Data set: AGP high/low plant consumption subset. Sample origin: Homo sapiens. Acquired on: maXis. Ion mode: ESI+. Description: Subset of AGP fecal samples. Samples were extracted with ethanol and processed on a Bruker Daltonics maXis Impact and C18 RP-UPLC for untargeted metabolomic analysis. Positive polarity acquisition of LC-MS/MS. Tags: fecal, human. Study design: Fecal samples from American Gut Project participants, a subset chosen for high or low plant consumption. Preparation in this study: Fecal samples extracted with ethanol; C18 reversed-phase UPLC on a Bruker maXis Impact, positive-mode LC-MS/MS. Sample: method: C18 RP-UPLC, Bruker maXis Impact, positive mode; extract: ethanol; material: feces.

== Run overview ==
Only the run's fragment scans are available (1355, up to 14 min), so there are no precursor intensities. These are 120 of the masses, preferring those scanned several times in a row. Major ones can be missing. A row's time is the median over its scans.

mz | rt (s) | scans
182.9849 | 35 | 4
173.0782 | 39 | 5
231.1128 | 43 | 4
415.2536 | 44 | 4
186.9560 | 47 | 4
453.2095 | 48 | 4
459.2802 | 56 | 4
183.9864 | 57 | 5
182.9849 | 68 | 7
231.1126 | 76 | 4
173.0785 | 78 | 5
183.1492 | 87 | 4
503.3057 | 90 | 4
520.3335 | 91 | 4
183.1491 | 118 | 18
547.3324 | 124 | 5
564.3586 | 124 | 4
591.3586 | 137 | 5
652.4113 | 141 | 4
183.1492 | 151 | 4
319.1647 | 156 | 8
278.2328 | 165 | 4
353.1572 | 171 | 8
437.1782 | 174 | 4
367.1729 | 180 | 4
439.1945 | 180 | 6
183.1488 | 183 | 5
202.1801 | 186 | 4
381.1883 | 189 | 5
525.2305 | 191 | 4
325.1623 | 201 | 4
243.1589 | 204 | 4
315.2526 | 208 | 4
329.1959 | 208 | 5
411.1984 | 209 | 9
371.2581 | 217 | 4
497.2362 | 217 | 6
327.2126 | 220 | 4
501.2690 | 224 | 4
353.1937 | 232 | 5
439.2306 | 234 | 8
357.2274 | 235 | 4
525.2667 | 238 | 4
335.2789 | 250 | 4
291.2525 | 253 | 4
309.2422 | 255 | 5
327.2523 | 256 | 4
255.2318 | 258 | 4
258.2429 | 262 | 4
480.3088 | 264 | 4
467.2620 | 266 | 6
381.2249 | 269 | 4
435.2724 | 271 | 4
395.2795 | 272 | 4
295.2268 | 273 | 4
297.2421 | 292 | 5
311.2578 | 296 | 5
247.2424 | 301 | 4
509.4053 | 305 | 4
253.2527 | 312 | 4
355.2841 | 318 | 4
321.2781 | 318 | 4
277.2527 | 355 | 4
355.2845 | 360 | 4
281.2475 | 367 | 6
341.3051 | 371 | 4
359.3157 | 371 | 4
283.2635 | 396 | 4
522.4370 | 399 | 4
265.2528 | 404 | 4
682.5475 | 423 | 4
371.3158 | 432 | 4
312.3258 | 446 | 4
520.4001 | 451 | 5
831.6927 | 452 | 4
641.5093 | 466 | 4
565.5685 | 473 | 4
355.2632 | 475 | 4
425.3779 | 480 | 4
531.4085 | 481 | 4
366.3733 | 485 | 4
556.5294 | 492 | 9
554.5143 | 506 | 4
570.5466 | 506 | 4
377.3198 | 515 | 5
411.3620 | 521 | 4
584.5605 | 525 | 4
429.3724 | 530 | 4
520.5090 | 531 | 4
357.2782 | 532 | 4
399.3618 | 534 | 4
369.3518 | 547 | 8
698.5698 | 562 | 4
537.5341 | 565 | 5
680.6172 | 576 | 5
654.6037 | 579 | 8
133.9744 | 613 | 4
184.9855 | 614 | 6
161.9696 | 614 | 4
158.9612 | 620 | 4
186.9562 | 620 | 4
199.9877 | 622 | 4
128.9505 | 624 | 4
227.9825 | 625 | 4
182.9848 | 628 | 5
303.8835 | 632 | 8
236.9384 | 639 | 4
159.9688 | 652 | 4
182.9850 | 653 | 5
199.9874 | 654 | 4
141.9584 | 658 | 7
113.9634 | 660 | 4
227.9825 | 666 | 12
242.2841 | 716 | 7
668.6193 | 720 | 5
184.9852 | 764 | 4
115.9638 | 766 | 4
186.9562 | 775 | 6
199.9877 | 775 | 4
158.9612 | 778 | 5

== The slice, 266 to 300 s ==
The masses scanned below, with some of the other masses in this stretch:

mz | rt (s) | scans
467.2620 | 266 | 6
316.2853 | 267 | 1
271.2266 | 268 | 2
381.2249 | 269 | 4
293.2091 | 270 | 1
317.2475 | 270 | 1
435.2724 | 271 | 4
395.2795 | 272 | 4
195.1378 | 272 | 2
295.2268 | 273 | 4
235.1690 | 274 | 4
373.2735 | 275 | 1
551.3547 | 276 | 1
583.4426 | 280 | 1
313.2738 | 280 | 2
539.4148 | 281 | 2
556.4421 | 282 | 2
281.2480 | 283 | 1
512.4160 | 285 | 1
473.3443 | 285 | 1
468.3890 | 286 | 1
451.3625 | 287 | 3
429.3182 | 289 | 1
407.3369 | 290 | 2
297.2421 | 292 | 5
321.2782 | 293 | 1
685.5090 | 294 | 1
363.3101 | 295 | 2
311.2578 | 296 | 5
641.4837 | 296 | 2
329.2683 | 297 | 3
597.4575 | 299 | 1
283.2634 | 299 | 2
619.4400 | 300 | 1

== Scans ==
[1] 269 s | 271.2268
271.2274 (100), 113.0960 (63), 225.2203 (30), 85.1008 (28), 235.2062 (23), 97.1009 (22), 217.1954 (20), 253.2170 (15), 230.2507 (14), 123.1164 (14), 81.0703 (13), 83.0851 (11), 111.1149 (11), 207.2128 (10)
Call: The ion is C16H31O3+.
Fragment ions: 81.0703 C6H9+ loss of C10H22O3 | 83.0851 C6H11+ loss of C10H20O3 | 85.1008 C6H13+ loss of C10H18O3 | 97.1009 C7H13+ loss of C9H18O3 | 113.0960 C7H13O+ loss of C9H18O2 | 123.1164 C9H15+ loss of C7H16O3 | 217.1954 C16H25+ loss of 3 H2O | 225.2203 C15H29O+ loss of CH2O2 | 235.2062 C16H27O+ loss of 2 H2O | 271.2274 C16H31O3+ (precursor)

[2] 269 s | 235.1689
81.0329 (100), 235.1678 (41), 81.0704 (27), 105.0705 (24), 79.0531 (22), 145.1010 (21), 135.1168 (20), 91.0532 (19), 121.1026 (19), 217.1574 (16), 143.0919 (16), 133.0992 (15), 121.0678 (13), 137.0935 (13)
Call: The ion is C15H23O2+.
Fragment ions: 79.0531 C6H7+ loss of C9H16O2 | 81.0329 C5H5O+ loss of C10H18O | 81.0704 C6H9+ loss of C9H14O2 | 91.0532 C7H7+ loss of C8H16O2 | 105.0705 C8H9+ loss of C7H14O2 | 135.1168 C10H15+ loss of C5H8O2 | 145.1010 C11H13+ loss of C4H10O2 | 217.1574 C15H21O+ loss of H2O | 235.1678 C15H23O2+ (precursor)
Ranked candidates for C15H22O2 [M+H]+: Polygodial, CC1(C)CCCC2(C)C(C=O)C(C=O)=CCC12: 0.25 | Artemisinic acid, C=C(C(=O)O)C1CCC(C)C2CCC(C)=CC12: 0.05 | not listed: 0.70

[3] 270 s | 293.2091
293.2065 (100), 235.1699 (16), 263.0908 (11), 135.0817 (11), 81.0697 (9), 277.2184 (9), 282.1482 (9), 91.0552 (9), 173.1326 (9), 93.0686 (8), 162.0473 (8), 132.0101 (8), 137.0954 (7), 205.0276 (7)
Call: Small ions: 81.0697 C6H9+.

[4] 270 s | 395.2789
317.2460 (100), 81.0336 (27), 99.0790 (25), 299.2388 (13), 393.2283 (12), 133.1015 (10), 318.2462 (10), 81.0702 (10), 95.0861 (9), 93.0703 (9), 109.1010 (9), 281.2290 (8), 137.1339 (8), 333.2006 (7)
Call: Best ion formula, uncertain: C23H39O5+. A better scan would help confirm this.
Fragment ions: 81.0336 C5H5O+ | 81.0702 C6H9+ | 93.0703 C7H9+ | 95.0861 C7H11+ | 109.1010 C8H13+ | 133.1015 C10H13+ | 317.2460 C21H33O2+ loss of C2H6O3

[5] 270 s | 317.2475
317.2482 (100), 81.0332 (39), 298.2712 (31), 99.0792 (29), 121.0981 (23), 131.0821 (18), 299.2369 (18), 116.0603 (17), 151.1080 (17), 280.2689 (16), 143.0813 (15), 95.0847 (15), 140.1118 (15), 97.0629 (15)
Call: The ion is C21H33O2+.

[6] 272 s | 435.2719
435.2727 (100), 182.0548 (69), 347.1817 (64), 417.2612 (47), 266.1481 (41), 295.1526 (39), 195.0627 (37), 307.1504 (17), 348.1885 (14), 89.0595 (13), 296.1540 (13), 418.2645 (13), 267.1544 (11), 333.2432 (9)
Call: Neutral losses: H2O to 417.2612. Small ions: 89.0595 C4H9O2+. Formula candidates: C23H40NaO6+ 0.24.

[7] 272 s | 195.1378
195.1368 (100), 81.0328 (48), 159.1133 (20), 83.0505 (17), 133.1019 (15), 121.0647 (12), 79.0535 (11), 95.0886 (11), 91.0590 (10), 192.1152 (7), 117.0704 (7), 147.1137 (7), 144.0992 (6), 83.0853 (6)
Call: Ion C12H19O2+, likely [M+H]+ of C12H18O2; structure open.

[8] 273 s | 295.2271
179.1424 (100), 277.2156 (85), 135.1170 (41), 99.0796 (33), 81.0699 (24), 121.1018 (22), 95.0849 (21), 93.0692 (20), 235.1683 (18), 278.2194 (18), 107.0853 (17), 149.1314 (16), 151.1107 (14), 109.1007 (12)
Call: [M+H]+ of FA 18:3;O, C18H30O3; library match, given at the level the spectrum supports. Belongs to fatty acid.
Fragment ions: 81.0699 C6H9+ | 93.0692 C7H9+ | 95.0849 C7H11+ | 99.0796 C6H11O+ loss of C12H20O2 | 107.0853 C8H11+ loss of C10H20O3 | 109.1007 C8H13+ loss of C10H18O3 | 121.1018 C9H13+ loss of C9H18O3 | 135.1170 C10H15+ loss of C8H16O3 | 149.1314 C11H17+ loss of C7H14O3 | 151.1107 C10H15O+ loss of C8H16O2 | 179.1424 C12H19O+ loss of C6H12O2 | 235.1683 C15H23O2+ loss of C3H8O | 277.2156 C18H29O2+ loss of H2O

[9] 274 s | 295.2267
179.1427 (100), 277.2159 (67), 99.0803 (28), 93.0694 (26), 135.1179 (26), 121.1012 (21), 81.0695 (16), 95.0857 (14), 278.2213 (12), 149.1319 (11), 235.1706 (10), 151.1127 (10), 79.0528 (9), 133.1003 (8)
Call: The ion is C18H31O3+.
Fragment ions: 81.0695 C6H9+ | 93.0694 C7H9+ | 95.0857 C7H11+ | 99.0803 C6H11O+ loss of C12H20O2 | 121.1012 C9H13+ loss of C9H18O3 | 133.1003 C10H13+ loss of C8H18O3 | 149.1319 C11H17+ loss of C7H14O3 | 179.1427 C12H19O+ loss of C6H12O2 | 277.2159 C18H29O2+ loss of H2O

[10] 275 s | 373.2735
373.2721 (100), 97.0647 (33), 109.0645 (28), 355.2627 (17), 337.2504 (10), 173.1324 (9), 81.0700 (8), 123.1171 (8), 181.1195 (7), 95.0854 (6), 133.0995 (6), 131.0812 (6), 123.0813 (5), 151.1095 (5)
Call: The ion is C24H37O3+. Likely class: Steroids and steroid derivatives.
Fragment ions: 81.0700 C6H9+ | 95.0854 C7H11+ | 97.0647 C6H9O+ | 109.0645 C7H9O+ | 123.1171 C9H15+ | 173.1324 C13H17+ | 337.2504 C24H33O+ loss of 2 H2O | 355.2627 C24H35O2+ loss of H2O
Ranked candidates for C24H36O3 [M+H]+: CC(=O)OCC(C)C1CCC2C3CCC4=CC(=O)CCC4(C)C3CCC12C: 0.14 | CC12CCC(=O)C=C1CCC1(C)C2(C)CCC2(C)C(C(=O)CO)CCC21C: 0.05 | CCC(OC(C)=O)C1CCC2C3CCC4=CC(=O)CCC4(C)C3CCC12C: 0.04 | Testosterone valerate, CCCCC(=O)OC1CCC2C3CCC4=CC(=O)CCC4(C)C3CCC12C: 0.04 | not listed: 0.73

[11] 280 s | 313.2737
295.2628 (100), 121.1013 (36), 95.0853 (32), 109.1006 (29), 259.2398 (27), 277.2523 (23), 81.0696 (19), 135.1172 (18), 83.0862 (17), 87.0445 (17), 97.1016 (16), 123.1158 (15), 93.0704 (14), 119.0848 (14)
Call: Ion C19H37O3+, likely [M+H]+ of C19H36O3; structure open.
Fragment ions: 81.0696 C6H9+ | 83.0862 C6H11+ | 87.0445 C4H7O2+ | 93.0704 C7H9+ | 95.0853 C7H11+ | 97.1016 C7H13+ | 109.1006 C8H13+ | 119.0848 C9H11+ | 121.1013 C9H13+ | 123.1158 C9H15+ loss of C10H22O3 | 135.1172 C10H15+ | 277.2523 C19H33O+ loss of 2 H2O | 295.2628 C19H35O2+ loss of H2O

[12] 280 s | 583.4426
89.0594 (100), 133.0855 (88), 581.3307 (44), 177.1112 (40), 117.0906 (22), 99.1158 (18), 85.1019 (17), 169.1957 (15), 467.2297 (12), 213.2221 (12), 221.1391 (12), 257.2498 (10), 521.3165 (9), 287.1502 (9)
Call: Polidocanol, CCCCCCCCCCCCOCCOCCOCCOCCOCCOCCOCCOCCOCCO or a close isomer (C30H62O10, [M+H]+). Likely class: Organooxygen compounds.
Fragment ions: 85.1019 C6H13+ | 89.0594 C4H9O2+ | 99.1158 C7H15+ | 117.0906 C6H13O2+ | 133.0855 C6H13O3+ | 169.1957 C12H25+ | 177.1112 C8H17O4+
Ranked candidates for C30H62O10 [M+H]+: Polidocanol, CCCCCCCCCCCCOCCOCCOCCOCCOCCOCCOCCOCCOCCO: 0.47 | not listed: 0.53

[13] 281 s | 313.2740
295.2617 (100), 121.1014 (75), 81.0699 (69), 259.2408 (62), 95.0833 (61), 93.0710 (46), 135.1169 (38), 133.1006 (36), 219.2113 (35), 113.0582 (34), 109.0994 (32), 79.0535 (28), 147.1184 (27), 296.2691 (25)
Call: The ion is C19H37O3+.
Fragment ions: 79.0535 C6H7+ | 81.0699 C6H9+ | 121.1014 C9H13+ | 133.1006 C10H13+ | 135.1169 C10H15+ | 259.2408 C19H31+ loss of 3 H2O | 295.2617 C19H35O2+ loss of H2O

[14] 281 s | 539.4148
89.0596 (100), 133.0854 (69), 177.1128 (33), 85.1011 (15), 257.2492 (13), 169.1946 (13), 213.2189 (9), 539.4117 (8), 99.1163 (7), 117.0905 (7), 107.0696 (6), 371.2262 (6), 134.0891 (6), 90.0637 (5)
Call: Ion C28H59O9+, likely [M+H]+ of C28H58O9; structure open. Likely class: Organooxygen compounds.
Fragment ions: 85.1011 C6H13+ | 89.0596 C4H9O2+ | 99.1163 C7H15+ | 107.0696 C4H11O3+ | 117.0905 C6H13O2+ | 133.0854 C6H13O3+ | 169.1946 C12H25+ | 177.1128 C8H17O4+ | 371.2262 C16H35O9+ loss of C12H24 | 539.4117 C28H59O9+ (precursor)
Ranked candidates for C28H58O9 [M+H]+: Octaethylene glycol monododecyl ether, CCCCCCCCCCCCOCCOCCOCCOCCOCCOCCOCCOCCO: 0.50 | not listed: 0.50

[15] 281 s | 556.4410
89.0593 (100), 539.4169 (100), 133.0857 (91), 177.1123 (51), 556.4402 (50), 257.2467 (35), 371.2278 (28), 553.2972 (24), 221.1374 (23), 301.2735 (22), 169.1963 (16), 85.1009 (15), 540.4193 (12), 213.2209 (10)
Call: Comes out with scan 14, and the two masses fit one molecule, C28H58O9, as [M+H]+ there and [M+NH4]+ here. Tentatively Octaethylene glycol monododecyl ether, CCCCCCCCCCCCOCCOCCOCCOCCOCCOCCOCCOCCO or a related isomer (C28H58O9, [M+NH4]+). Likely class: Organooxygen compounds.
Fragment ions: 85.1009 C6H13+ | 89.0593 C4H9O2+ | 133.0857 C6H13O3+ | 177.1123 C8H17O4+ | 213.2209 C14H29O+ | 221.1374 C10H21O5+ | 257.2467 C16H33O2+ | 301.2735 C18H37O3+ | 371.2278 C16H35O9+ loss of C12H27N | 556.4402 C28H62NO9+ (precursor)

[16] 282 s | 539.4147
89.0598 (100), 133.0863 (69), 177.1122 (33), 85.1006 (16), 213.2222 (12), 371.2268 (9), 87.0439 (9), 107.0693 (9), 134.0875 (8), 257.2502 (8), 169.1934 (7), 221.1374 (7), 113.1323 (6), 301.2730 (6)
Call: Appears at about the same time as scan 15, and the two masses fit one molecule, C28H58O9, as [M+NH4]+ there and [M+H]+ here. That would make the ion C28H59O9+.
Fragment ions: 85.1006 C6H13+ | 87.0439 C4H7O2+ | 89.0598 C4H9O2+ | 107.0693 C4H11O3+ | 113.1323 C8H17+ | 133.0863 C6H13O3+ | 177.1122 C8H17O4+ | 221.1374 C10H21O5+ | 301.2730 C18H37O3+ | 371.2268 C16H35O9+ loss of C12H24
Ranked candidates for C28H58O9 [M+H]+: Octaethylene glycol monododecyl ether, CCCCCCCCCCCCOCCOCCOCCOCCOCCOCCOCCOCCO: 0.47 | CC(C)CC(C)CC(CC(C)C)OCCOCCOCCOCCOCCOCCOCCOCCO: 0.05 | not listed: 0.48

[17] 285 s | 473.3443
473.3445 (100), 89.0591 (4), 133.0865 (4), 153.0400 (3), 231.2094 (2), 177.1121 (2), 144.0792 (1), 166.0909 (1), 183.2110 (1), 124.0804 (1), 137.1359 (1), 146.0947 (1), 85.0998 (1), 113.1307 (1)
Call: Tentatively Hexaethylene glycol monododecyl ether, CCCCCCCCCCCCOCCOCCOCCOCCOCCOCCO or a related isomer (C24H50O7, [M+Na]+).
Fragment ions: 153.0400 C4H9O6+ | 183.2110 C13H27+ | 231.2094 C17H27+ | 473.3445 C24H50NaO7+ (precursor)

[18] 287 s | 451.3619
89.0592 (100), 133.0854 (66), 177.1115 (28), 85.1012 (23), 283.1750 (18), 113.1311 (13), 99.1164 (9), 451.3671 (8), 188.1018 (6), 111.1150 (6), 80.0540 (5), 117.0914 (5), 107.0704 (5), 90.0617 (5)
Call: Appears at about the same time as scan 17, and the two masses fit one molecule, C24H50O7, as [M+Na]+ there and [M+H]+ here. Tentatively Hexaethylene glycol monododecyl ether, CCCCCCCCCCCCOCCOCCOCCOCCOCCOCCO or a related isomer (C24H50O7, [M+H]+).
Fragment ions: 85.1012 C6H13+ | 99.1164 C7H15+ | 107.0704 C4H11O3+ | 117.0914 C6H13O2+ | 283.1750 C12H27O7+ loss of C12H24 | 451.3671 C24H51O7+ (precursor)

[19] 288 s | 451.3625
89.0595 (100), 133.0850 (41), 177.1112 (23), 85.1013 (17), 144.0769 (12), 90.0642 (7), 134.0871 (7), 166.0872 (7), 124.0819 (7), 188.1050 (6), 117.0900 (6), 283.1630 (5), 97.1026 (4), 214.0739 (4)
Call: Appears at about the same time as scan 17, and together they fit one molecule, C24H50O7, as [M+Na]+ there and [M+H]+ here. The ion is then C24H51O7+.
Fragment ions: 85.1013 C6H13+ | 117.0900 C6H13O2+

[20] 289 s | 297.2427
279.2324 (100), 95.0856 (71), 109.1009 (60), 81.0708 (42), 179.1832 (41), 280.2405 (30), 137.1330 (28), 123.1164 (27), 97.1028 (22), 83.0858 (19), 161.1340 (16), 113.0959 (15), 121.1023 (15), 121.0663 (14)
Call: The ion is C18H33O3+.
Fragment ions: 83.0858 C6H11+ | 95.0856 C7H11+ | 109.1009 C8H13+ loss of C10H20O3 | 113.0959 C7H13O+ loss of C11H20O2 | 123.1164 C9H15+ loss of C9H18O3 | 137.1330 C10H17+ loss of C8H16O3 | 279.2324 C18H31O2+ loss of H2O

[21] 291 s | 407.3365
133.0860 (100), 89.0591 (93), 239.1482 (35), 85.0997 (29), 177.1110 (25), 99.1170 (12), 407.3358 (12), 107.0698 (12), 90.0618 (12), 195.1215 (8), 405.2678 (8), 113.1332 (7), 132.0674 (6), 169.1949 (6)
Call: Tentative: Laureth-5 (C22H46O6, [M+H]+), CCCCCCCCCCCCOCCOCCOCCOCCOCCO, or a close isomer. Branching and double-bond position are not determined by this spectrum. Belongs to Organic oxygen compounds / Organooxygen compounds.
Fragment ions: 99.1170 C7H15+ | 113.1332 C8H17+ | 169.1949 C12H25+ | 195.1215 C8H19O5+ | 239.1482 C10H23O6+ loss of C12H24 | 407.3358 C22H47O6+ (precursor)

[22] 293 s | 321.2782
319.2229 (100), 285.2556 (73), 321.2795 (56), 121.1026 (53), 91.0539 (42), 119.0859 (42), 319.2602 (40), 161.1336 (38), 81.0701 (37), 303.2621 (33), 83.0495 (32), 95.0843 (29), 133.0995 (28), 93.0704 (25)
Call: The ion is C21H37O2+.

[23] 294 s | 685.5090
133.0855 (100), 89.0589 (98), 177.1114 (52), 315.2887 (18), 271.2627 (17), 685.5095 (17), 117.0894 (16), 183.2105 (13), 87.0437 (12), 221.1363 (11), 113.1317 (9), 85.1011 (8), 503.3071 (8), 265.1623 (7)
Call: Tentatively CCCCCCCCCCCCCOCCOCCOCCOCCOCCOCCOCCOCCOCCOCCOCCO or a related isomer (C35H72O12, [M+H]+). Likely class: Organooxygen compounds.
Fragment ions: 85.1011 C6H13+ | 87.0437 C4H7O2+ | 89.0589 C4H9O2+ | 113.1317 C8H17+ | 133.0855 C6H13O3+ | 177.1114 C8H17O4+ | 183.2105 C13H27+ | 271.2627 C17H35O2+ | 315.2887 C19H39O3+ | 503.3071 C22H47O12+ loss of C13H26 | 685.5095 C35H73O12+ (precursor)
Ranked candidates for C35H72O12 [M+H]+: CCCCCCCCCCCCCOCCOCCOCCOCCOCCOCCOCCOCCOCCOCCOCCO: 0.37 | CC(C)CCCCCCCCCCOCCOCCOCCOCCOCCOCCOCCOCCOCCOCCOCCO: 0.04 | not listed: 0.59

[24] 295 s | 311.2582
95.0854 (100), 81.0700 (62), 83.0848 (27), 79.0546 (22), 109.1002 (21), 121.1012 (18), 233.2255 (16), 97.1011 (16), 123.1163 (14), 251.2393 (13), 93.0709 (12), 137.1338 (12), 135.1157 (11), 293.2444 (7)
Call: The ion is C19H35O3+. Likely class: Fatty Acyls.
Fragment ions: 79.0546 C6H7+ | 81.0700 C6H9+ | 83.0848 C6H11+ | 95.0854 C7H11+ | 97.1011 C7H13+ | 109.1002 C8H13+ | 121.1012 C9H13+ loss of C10H22O3 | 123.1163 C9H15+ loss of C10H20O3 | 135.1157 C10H15+ loss of C9H20O3 | 233.2255 C17H29+ loss of C2H6O3

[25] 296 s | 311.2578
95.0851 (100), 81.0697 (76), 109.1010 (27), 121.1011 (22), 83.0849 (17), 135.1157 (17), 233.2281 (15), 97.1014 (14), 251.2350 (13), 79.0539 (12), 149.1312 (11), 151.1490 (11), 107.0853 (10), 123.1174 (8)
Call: The ion is C19H35O3+.
Fragment ions: 79.0539 C6H7+ | 81.0697 C6H9+ | 83.0849 C6H11+ | 95.0851 C7H11+ | 97.1014 C7H13+ | 107.0853 C8H11+ | 109.1010 C8H13+ | 121.1011 C9H13+ loss of C10H22O3 | 123.1174 C9H15+ loss of C10H20O3 | 135.1157 C10H15+ loss of C9H20O3 | 149.1312 C11H17+ loss of C8H18O3

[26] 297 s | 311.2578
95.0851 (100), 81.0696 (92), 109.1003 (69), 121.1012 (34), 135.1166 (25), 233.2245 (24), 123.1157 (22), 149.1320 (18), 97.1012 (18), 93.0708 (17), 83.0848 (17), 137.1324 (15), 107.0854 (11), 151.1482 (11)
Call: The ion is C19H35O3+. Likely class: Fatty Acyls.
Fragment ions: 81.0696 C6H9+ | 83.0848 C6H11+ | 95.0851 C7H11+ | 97.1012 C7H13+ | 107.0854 C8H11+ | 109.1003 C8H13+ | 121.1012 C9H13+ loss of C10H22O3 | 123.1157 C9H15+ loss of C10H20O3 | 135.1166 C10H15+ loss of C9H20O3 | 137.1324 C10H17+ loss of C9H18O3 | 149.1320 C11H17+ loss of C8H18O3 | 151.1482 C11H19+ loss of C8H16O3

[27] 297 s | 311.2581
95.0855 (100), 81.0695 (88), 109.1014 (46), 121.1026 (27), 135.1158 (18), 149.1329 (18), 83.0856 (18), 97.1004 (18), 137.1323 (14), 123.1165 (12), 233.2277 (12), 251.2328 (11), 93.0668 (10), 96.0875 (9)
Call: The ion is C19H35O3+. Likely class: Fatty Acyls.
Fragment ions: 81.0695 C6H9+ | 83.0856 C6H11+ | 95.0855 C7H11+ | 97.1004 C7H13+ | 109.1014 C8H13+ | 123.1165 C9H15+ loss of C10H20O3 | 135.1158 C10H15+ loss of C9H20O3 | 137.1323 C10H17+ loss of C9H18O3 | 149.1329 C11H17+ loss of C8H18O3

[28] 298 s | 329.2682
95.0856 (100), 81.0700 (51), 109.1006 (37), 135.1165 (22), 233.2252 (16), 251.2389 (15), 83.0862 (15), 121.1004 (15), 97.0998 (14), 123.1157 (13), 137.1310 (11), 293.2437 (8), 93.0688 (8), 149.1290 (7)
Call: Best ion formula, uncertain: C19H37O4+. This ion alone may not settle the call.
Fragment ions: 81.0700 C6H9+ | 83.0862 C6H11+ | 93.0688 C7H9+ | 95.0856 C7H11+ | 109.1006 C8H13+ | 121.1004 C9H13+ | 123.1157 C9H15+ | 135.1165 C10H15+ | 233.2252 C17H29+

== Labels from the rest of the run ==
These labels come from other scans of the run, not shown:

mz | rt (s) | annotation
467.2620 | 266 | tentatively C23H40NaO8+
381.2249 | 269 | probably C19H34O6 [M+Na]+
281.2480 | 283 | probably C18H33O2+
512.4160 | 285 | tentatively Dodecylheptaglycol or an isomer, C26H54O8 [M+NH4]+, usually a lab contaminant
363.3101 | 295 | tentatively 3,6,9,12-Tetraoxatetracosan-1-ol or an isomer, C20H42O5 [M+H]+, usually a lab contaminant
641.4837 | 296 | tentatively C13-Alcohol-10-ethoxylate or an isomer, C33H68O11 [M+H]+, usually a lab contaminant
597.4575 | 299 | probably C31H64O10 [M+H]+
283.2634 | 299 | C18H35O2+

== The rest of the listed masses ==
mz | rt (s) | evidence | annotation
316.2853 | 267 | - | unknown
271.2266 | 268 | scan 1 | C16H31O3+
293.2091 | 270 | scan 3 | unknown
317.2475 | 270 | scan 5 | probably C21H33O2+
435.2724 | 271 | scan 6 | unknown
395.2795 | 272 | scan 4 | tentatively C23H39O5+
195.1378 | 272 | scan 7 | probably C12H18O2 [M+H]+
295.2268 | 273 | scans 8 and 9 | putatively FA 18:3;O, C18H30O3 [M+H]+
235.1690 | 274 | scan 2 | C15H23O2+
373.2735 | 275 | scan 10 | C24H37O3+
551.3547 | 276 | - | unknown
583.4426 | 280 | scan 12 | Polidocanol or an isomer, C30H62O10 [M+H]+, usually a lab contaminant
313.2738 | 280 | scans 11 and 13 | probably C19H36O3 [M+H]+
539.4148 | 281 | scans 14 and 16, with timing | probably [M+H]+ of the molecule that gives 556.4421 (tentatively Octaethylene glycol monododecyl ether or an isomer), usually a lab contaminant
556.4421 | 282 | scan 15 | tentatively Octaethylene glycol monododecyl ether or an isomer, C28H58O9 [M+NH4]+, usually a lab contaminant
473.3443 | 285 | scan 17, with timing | probably [M+Na]+ of the molecule that gives 451.3625 (tentatively Hexaethylene glycol monododecyl ether or an isomer), usually a lab contaminant
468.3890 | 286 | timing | probably [M+NH4]+ of the molecule that gives 451.3625 (tentatively Hexaethylene glycol monododecyl ether or an isomer), usually a lab contaminant
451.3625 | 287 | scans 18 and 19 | tentatively Hexaethylene glycol monododecyl ether or an isomer, C24H50O7 [M+H]+, usually a lab contaminant
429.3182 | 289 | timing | probably [M+Na]+ of the molecule that gives 407.3369 (tentatively Laureth-5 or an isomer), usually a lab contaminant
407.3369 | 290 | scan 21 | tentatively Laureth-5 or an isomer, C22H46O6 [M+H]+, usually a lab contaminant
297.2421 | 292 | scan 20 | C18H33O3+
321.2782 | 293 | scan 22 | probably C21H37O2+
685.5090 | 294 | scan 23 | tentatively CCCCCCCCCCCCCOCCOCCOCCOCCOCCOCCOCCOCCOCCOCCOCCO or an isomer, C35H72O12 [M+H]+, usually a lab contaminant
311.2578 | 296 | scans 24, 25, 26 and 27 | C19H35O3+
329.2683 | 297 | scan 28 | tentatively C19H37O4+
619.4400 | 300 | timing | probably [M+Na]+ of the molecule that gives 597.4575 (C31H64O10)

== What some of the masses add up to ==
- At 282 s, 2 masses probably come from one molecule, tentatively Octaethylene glycol monododecyl ether or an isomer (C28H58O9), usually a lab contaminant: 556.4421 [M+NH4]+ and 539.4148 [M+H]+.
- At 287 s, 3 masses probably come from one molecule, tentatively Hexaethylene glycol monododecyl ether or an isomer (C24H50O7), usually a lab contaminant: 451.3625 [M+H]+, 473.3443 [M+Na]+ and 468.3890 [M+NH4]+.
- At 290 s, 2 masses probably come from one molecule, tentatively Laureth-5 or an isomer (C22H46O6), usually a lab contaminant: 407.3369 [M+H]+ and 429.3182 [M+Na]+.
- At 299 s, 2 masses probably come from one molecule, C31H64O10: 597.4575 [M+H]+ and 619.4400 [M+Na]+.